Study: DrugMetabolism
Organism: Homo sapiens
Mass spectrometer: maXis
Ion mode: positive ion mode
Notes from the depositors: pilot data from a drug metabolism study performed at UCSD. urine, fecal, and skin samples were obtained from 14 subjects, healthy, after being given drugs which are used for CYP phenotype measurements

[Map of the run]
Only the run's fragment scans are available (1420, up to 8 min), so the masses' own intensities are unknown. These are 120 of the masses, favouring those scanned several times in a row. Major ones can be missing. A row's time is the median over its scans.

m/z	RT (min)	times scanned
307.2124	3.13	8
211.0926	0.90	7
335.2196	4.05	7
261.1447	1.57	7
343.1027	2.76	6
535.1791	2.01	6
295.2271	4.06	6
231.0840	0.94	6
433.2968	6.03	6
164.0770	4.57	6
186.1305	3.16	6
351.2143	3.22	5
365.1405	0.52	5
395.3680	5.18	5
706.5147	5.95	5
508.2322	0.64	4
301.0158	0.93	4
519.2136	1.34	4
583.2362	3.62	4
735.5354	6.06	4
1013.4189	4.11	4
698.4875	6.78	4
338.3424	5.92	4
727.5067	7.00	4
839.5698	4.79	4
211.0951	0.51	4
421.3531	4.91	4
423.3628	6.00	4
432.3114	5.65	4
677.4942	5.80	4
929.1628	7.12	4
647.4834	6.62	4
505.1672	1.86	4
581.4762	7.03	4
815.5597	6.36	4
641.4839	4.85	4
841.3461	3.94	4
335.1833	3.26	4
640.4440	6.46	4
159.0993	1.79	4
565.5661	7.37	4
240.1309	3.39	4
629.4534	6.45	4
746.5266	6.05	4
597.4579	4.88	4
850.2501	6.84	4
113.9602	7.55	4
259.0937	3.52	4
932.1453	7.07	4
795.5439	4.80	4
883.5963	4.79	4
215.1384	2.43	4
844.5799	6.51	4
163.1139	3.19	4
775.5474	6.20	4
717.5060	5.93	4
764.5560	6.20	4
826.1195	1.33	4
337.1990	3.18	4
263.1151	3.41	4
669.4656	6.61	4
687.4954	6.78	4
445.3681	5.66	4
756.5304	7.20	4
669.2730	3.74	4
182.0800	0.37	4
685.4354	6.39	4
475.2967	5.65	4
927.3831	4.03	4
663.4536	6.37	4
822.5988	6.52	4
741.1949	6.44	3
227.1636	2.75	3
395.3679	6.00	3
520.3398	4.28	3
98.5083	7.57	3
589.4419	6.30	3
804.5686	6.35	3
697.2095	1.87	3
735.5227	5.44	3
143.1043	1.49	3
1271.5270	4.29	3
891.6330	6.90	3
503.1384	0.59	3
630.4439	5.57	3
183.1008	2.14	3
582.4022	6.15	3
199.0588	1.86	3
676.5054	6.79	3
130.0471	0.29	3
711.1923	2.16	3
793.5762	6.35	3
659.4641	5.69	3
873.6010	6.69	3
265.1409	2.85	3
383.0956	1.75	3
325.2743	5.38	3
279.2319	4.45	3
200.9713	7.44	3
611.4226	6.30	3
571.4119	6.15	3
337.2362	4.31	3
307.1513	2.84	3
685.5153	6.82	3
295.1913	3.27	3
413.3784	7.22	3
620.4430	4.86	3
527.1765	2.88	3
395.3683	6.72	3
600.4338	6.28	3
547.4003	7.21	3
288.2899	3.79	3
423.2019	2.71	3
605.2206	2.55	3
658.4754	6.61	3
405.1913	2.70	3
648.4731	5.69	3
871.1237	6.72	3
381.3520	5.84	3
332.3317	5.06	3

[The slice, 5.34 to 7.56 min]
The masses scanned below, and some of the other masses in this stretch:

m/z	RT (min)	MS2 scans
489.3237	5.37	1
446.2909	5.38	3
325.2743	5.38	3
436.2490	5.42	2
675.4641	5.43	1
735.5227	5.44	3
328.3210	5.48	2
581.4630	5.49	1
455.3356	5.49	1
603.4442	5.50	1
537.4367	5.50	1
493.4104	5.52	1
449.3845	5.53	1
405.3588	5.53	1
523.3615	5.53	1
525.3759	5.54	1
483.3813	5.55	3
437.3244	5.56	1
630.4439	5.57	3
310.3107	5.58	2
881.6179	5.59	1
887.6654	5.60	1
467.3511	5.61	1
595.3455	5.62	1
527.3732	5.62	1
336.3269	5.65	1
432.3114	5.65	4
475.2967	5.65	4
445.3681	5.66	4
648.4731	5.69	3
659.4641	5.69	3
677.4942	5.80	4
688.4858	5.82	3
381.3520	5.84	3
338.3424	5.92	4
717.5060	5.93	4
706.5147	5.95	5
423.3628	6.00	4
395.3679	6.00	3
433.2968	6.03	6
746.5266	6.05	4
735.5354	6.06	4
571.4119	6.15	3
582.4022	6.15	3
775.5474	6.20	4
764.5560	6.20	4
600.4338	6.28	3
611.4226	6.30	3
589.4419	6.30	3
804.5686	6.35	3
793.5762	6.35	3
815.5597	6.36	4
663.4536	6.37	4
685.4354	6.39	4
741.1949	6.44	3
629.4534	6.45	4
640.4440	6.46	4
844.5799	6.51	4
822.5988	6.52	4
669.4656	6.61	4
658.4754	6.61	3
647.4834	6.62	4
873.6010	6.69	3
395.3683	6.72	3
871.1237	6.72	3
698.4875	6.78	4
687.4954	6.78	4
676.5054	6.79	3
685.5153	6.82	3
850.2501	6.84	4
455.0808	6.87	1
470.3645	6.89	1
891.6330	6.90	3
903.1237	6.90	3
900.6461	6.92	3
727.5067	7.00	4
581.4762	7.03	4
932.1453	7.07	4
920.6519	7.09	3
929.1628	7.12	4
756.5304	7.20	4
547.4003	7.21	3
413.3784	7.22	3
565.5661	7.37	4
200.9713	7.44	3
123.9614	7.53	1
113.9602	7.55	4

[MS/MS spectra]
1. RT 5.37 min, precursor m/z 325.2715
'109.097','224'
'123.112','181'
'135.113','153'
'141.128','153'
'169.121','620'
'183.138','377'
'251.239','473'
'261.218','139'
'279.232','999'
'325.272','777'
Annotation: Ion formula probably C20H37O3+. A better scan would help confirm this. (p = 0.79).
Peaks:
  141.128 C9H17O+
  169.121 C10H17O2+
  183.138 C11H19O2+
  261.218 C18H29O+
  279.232 C18H31O2+
  325.272 C20H37O3+ (precursor)

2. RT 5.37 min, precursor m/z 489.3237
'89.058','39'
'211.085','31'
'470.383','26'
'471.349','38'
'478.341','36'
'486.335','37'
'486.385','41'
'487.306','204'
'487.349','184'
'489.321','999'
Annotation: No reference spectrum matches. No formula scored well. Small ions: 89.058 C4H9O2+. Possible markers: 89.058 (polyethylene glycol unit).

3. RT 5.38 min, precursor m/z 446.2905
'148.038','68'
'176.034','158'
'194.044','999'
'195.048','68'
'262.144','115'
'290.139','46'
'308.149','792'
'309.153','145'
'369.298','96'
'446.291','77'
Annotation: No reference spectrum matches. Candidate ion formulas, none certain: C26H40NO5+ 0.54; C23H44NO5S+ 0.11. If C26H40NO5+: assigned product ions: 308.149 C16H22NO5+, 290.139 C16H20NO4+, 262.144 C15H20NO3+, 194.044 C9H8NO4+, 176.034 C9H6NO3+, 148.038 C8H6NO2+.

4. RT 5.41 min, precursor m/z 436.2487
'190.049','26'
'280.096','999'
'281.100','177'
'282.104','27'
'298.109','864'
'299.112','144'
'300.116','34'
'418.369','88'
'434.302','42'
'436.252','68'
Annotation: C27H34NO4+; most likely C27H33NO4 as [M+H]+. No structure assigned. (p = 0.72).
Structure candidates for C27H33NO4 [M+H]+, most likely first:
  COc1ccc(N2C(=O)c3ccccc3C2CC(=O)OC2CC(C)CCC2C(C)C)cc1 (0.18)
  CC1CCC(C(C)C)C(OC(=O)c2cccc(N3C(=O)C4C5C=CC(CC5)C4C3=O)c2)C1 (in silico) (0.08)
  none of these (0.74)
Peaks:
  280.096 C17H14NO3+
  298.109 C17H16NO4+

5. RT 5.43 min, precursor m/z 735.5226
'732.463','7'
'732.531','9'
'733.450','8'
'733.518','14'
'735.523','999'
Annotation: Ion formula probably C37H76NaO12+. Another ion of the same compound would help confirm this.

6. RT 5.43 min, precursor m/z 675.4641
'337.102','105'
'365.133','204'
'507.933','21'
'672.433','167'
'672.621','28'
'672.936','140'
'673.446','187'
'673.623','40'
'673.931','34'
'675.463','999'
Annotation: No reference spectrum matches. Candidate ion formulas, none certain: C43H63O6+ 0.13.

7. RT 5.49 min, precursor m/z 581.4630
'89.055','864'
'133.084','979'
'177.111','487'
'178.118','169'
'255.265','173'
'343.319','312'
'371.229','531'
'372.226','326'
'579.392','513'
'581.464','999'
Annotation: C31H65O9+; most likely C31H64O9 as [M+H]+. No structure assigned. (p = 0.90). Class: Organooxygen compounds.
Structure candidates for C31H64O9 [M+H]+, most likely first:
  CCCCCCCCCCCCCCCOCCOCCOCCOCCOCCOCCOCCOCCO (0.28)
  none of these (0.72)
Peaks:
  255.265 C17H35O+
  343.319 C21H43O3+
  371.229 C16H35O9+
  581.464 C31H65O9+ (precursor)

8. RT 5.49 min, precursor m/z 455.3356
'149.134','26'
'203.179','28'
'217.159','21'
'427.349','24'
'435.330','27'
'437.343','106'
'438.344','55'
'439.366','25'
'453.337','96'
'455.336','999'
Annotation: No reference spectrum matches. No formula scored well. Losses from the precursor: HF to 435.330.

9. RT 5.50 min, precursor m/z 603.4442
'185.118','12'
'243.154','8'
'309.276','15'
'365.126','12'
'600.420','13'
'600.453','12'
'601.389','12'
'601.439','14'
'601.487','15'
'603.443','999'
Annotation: Elutes with scan 7, and the two masses fit one molecule, C31H64O9, as [M+H]+ there and [M+Na]+ here. So this ion is probably C31H64NaO9+.

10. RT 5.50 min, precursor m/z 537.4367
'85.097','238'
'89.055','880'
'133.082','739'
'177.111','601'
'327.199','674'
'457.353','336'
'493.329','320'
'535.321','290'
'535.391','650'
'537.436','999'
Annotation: The ion is C29H61O8+. A better scan would help confirm this.

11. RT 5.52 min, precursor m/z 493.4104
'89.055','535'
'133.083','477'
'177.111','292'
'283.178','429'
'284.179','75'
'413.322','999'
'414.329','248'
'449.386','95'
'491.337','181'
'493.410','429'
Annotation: The ion is C27H57O7+. A better scan would help confirm this.

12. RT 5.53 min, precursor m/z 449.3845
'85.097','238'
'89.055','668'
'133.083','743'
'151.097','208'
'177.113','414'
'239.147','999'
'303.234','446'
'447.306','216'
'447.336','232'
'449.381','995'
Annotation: C25H53O6+; most likely C25H52O6 as [M+H]+. No structure assigned.

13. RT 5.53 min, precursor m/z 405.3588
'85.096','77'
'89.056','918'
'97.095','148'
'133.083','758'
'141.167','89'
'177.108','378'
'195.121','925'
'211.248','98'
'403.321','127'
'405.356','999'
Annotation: The ion is C23H49O5+. A better scan would help confirm this. Some main peaks are unassigned, so the spectrum may be mixed.

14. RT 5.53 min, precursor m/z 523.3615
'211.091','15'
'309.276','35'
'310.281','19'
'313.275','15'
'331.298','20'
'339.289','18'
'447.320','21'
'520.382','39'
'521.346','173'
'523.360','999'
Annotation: Ion formula probably C28H52NaO7+. A better scan would help confirm this.

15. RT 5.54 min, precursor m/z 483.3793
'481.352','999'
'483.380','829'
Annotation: Ion formula probably C30H52NaO3+. A better scan would help confirm this.

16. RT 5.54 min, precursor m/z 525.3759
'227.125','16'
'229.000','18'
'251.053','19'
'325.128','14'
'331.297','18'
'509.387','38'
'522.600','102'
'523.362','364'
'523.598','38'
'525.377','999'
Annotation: Ion formula probably C28H54NaO7+. A better scan would help confirm this.

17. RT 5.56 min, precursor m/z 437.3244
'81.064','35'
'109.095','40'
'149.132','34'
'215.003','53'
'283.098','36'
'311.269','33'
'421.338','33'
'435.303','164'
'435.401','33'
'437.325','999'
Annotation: Ion formula probably C24H46NaO5+. Another ion of the same compound would help confirm this.

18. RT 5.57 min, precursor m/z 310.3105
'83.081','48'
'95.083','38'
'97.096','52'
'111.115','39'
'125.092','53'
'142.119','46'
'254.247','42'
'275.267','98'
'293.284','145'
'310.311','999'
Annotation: Tentatively the lipid FA 20:1 amide (C20H39NO, [M+H]+).

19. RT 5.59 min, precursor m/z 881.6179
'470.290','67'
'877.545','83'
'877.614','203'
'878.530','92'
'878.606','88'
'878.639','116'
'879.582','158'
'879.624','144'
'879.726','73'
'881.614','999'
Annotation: Ion formula probably C44H90NaO15+. Another ion of the same compound would help confirm this.

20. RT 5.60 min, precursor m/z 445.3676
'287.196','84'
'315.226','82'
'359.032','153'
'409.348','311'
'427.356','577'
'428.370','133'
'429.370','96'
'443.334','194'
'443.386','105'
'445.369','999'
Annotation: Ion formula probably C29H49O3+.

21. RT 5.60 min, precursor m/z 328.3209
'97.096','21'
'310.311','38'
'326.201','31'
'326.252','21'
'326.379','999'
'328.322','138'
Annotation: Ion formula probably C20H42NO2+. Some main peaks are unassigned, so the spectrum may be mixed.

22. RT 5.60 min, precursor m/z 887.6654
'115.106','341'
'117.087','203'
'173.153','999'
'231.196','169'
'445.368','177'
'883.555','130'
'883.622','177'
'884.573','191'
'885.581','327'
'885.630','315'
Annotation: Ion formula probably C46H95O15+. A better scan would help confirm this.

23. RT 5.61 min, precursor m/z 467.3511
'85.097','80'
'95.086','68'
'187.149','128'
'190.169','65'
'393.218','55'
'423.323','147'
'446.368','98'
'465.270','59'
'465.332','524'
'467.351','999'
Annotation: Ion formula probably C31H47O3+. A better scan would help confirm this.

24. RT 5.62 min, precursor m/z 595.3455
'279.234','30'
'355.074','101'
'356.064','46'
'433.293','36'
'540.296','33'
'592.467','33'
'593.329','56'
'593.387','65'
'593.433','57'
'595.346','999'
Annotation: Ion formula probably C30H52NaO10+. Another ion of the same compound would help confirm this.

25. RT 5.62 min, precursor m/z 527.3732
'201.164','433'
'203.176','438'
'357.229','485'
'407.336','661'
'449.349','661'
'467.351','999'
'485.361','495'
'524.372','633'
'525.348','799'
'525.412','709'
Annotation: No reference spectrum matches. No formula scored well. Losses from the precursor: C2H2O to 485.361, C2H4O2 to 467.351.

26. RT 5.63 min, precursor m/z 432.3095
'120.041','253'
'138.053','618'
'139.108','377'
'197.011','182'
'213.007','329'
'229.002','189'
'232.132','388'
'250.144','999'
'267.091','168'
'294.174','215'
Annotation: Ion formula probably C26H42NO4+. A better scan would help confirm this. (p = 0.79).
Peaks:
  138.053 C7H8NO2+
  232.132 C14H18NO2+
  250.144 C14H20NO3+

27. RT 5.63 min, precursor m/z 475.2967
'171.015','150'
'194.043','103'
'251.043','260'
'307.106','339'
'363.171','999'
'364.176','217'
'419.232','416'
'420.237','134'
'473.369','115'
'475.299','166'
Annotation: [M+H]+ of C28H43O4P; best candidate, uncertain: bis(2,4-ditert-butylphenyl) hydrogen phosphate, CC(C)(C)c1ccc(OP(=O)(O)Oc2ccc(C(C)(C)C)cc2C(C)(C)C)c(C(C)(C)C)c1. (p = 0.52).
Structure candidates for C28H43O4P [M+H]+, most likely first:
  bis(2,4-ditert-butylphenyl) hydrogen phosphate, CC(C)(C)c1ccc(OP(=O)(O)Oc2ccc(C(C)(C)C)cc2C(C)(C)C)c(C(C)(C)C)c1 (0.52)
  bis(3,5-ditert-butylphenyl) hydrogen phosphate, CC(C)(C)c1cc(OP(=O)(O)Oc2cc(C(C)(C)C)cc(C(C)(C)C)c2)cc(C(C)(C)C)c1 (0.04)
  none of these (0.44)
Peaks:
  251.043 C12H12O4P+
  307.106 C16H20O4P+
  363.171 C20H28O4P+
  419.232 C24H36O4P+
  475.299 C28H44O4P+ (precursor)

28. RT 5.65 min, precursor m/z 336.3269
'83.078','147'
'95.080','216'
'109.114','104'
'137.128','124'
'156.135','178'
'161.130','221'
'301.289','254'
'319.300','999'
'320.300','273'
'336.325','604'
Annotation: Ion formula probably C22H42NO+.

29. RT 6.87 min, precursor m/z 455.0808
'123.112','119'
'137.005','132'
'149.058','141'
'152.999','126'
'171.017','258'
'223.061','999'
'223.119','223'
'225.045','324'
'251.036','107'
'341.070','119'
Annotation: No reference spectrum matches. Candidate ion formulas, none certain: C13H20N4O12P+ 0.15.

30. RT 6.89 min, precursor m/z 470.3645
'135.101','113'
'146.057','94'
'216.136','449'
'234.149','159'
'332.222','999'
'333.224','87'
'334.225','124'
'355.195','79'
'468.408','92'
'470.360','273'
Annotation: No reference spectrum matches. Candidate ion formulas, none certain: C27H52NO3S+ 0.13. Small ions: 135.101 C6H15O3+.

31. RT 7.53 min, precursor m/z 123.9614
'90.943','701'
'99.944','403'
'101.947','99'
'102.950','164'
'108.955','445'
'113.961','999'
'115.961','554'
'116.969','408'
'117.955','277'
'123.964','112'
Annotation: Reads as inorganic or metal-containing ion. (p = 0.80)

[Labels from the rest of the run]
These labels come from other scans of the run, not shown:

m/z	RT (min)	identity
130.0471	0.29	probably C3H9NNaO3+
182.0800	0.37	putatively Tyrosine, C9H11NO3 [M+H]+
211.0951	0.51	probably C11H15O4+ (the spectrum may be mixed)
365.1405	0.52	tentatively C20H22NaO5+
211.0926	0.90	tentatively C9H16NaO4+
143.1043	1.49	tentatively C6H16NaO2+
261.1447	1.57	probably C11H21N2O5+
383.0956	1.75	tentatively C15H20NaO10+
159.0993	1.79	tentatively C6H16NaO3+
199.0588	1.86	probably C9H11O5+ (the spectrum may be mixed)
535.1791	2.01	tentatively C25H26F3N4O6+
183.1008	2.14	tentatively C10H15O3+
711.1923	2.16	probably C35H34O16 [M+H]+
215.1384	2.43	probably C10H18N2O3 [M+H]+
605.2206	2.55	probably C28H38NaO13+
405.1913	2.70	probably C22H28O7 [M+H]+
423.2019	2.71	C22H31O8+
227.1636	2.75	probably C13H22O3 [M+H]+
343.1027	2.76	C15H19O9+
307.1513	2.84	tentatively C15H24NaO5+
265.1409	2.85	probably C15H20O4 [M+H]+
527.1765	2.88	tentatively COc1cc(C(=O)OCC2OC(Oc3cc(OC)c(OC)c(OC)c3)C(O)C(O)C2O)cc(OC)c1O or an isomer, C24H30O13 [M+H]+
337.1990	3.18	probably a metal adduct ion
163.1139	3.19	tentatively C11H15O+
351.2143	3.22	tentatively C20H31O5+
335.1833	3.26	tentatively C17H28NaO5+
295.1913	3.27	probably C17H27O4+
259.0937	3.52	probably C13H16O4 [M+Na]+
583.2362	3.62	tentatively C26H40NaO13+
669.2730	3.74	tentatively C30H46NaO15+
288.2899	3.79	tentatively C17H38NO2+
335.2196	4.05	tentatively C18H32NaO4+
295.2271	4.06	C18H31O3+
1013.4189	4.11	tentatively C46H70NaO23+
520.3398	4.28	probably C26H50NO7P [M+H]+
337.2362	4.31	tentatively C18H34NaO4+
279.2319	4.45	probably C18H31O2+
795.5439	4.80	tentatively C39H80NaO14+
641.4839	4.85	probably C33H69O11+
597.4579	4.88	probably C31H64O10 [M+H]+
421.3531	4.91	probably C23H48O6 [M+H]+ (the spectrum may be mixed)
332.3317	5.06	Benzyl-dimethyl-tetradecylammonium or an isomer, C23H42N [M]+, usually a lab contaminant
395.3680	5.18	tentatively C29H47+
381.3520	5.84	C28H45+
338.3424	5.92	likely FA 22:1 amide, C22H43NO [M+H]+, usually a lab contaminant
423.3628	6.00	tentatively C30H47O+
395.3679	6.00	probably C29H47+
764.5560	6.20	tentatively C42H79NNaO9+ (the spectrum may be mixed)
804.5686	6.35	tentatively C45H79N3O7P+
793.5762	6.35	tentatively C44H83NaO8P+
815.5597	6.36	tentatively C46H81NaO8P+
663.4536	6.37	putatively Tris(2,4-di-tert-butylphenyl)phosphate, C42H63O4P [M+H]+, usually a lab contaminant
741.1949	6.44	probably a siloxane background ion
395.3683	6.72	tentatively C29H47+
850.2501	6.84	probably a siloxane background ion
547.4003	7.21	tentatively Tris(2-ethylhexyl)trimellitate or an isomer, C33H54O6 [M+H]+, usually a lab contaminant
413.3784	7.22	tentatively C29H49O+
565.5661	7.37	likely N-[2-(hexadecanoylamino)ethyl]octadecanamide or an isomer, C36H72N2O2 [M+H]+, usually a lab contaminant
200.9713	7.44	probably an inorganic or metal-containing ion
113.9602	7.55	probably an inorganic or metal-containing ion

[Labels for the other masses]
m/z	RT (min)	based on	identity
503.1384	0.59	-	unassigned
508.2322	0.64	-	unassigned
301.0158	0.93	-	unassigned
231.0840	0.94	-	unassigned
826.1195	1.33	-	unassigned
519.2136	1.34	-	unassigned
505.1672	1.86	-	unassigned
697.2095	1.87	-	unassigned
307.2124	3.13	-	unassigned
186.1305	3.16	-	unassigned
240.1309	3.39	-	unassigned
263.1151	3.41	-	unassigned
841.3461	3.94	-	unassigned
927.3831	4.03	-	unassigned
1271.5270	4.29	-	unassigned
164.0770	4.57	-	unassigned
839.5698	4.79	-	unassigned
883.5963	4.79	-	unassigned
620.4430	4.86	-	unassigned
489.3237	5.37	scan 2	unassigned
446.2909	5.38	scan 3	unassigned
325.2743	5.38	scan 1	tentatively C20H37O3+
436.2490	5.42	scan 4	probably C27H33NO4 [M+H]+
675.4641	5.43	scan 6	unassigned
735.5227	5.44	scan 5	tentatively C37H76NaO12+
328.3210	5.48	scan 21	tentatively C20H42NO2+ (the spectrum may be mixed)
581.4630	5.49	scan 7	probably C31H64O9 [M+H]+, in a PEG-type series, so probably a contaminant
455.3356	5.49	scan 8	unassigned
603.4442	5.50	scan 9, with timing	probably [M+Na]+ of the molecule that gives 581.4630 (C31H64O9), in a PEG-type series, so probably a contaminant
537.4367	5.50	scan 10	probably C29H61O8+, in a PEG-type series, so probably a contaminant
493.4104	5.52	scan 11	probably C27H57O7+, in a PEG-type series, so probably a contaminant
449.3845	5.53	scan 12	probably C25H52O6 [M+H]+, in a PEG-type series, so probably a contaminant
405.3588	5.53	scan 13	probably C23H49O5+ (the spectrum may be mixed), in a PEG-type series, so probably a contaminant
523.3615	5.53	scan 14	tentatively C28H52NaO7+
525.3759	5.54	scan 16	tentatively C28H54NaO7+
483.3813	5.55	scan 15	tentatively C30H52NaO3+
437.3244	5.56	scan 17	tentatively C24H46NaO5+
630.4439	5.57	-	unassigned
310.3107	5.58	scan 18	tentatively FA 20:1 amide, C20H39NO [M+H]+
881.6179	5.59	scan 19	tentatively C44H90NaO15+
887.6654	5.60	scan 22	tentatively C46H95O15+
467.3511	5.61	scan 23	tentatively C31H47O3+
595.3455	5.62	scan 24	tentatively C30H52NaO10+
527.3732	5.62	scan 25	unassigned
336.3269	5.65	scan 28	tentatively C22H42NO+
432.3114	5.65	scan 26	tentatively C26H42NO4+
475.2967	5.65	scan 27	tentatively bis(2,4-ditert-butylphenyl) hydrogen phosphate, C28H43O4P [M+H]+, usually a lab contaminant
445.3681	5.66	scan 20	tentatively C29H49O3+
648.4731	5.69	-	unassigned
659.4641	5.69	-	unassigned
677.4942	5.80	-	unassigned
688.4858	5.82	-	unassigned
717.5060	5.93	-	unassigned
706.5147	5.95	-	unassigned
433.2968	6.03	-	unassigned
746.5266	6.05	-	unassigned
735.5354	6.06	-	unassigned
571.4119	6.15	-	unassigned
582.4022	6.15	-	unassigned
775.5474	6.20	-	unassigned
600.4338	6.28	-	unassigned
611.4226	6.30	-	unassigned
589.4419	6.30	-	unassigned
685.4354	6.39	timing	probably [M+Na]+ of the molecule that gives 663.4536 (putatively Tris(2,4-di-tert-butylphenyl)phosphate), usually a lab contaminant
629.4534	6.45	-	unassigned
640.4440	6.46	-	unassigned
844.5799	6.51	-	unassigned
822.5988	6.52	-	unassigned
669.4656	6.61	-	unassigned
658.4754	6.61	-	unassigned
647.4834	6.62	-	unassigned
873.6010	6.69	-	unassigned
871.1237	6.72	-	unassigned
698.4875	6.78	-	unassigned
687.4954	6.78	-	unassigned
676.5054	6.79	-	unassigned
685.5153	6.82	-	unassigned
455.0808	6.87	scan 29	unassigned
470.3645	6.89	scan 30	unassigned
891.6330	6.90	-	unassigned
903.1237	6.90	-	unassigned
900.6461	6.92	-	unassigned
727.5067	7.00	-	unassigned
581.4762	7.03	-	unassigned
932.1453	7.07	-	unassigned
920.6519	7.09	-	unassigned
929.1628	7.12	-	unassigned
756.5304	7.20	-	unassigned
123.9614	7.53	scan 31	probably an inorganic or metal-containing ion
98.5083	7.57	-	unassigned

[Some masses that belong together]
- At 5.49 min, 2 masses probably come from one molecule, C31H64O9, in a PEG-type series, so probably a contaminant: 581.4630 [M+H]+ and 603.4442 [M+Na]+.
- At 6.37 min, 2 masses probably come from one molecule, putatively Tris(2,4-di-tert-butylphenyl)phosphate (C42H63O4P), usually a lab contaminant: 663.4536 [M+H]+ and 685.4354 [M+Na]+.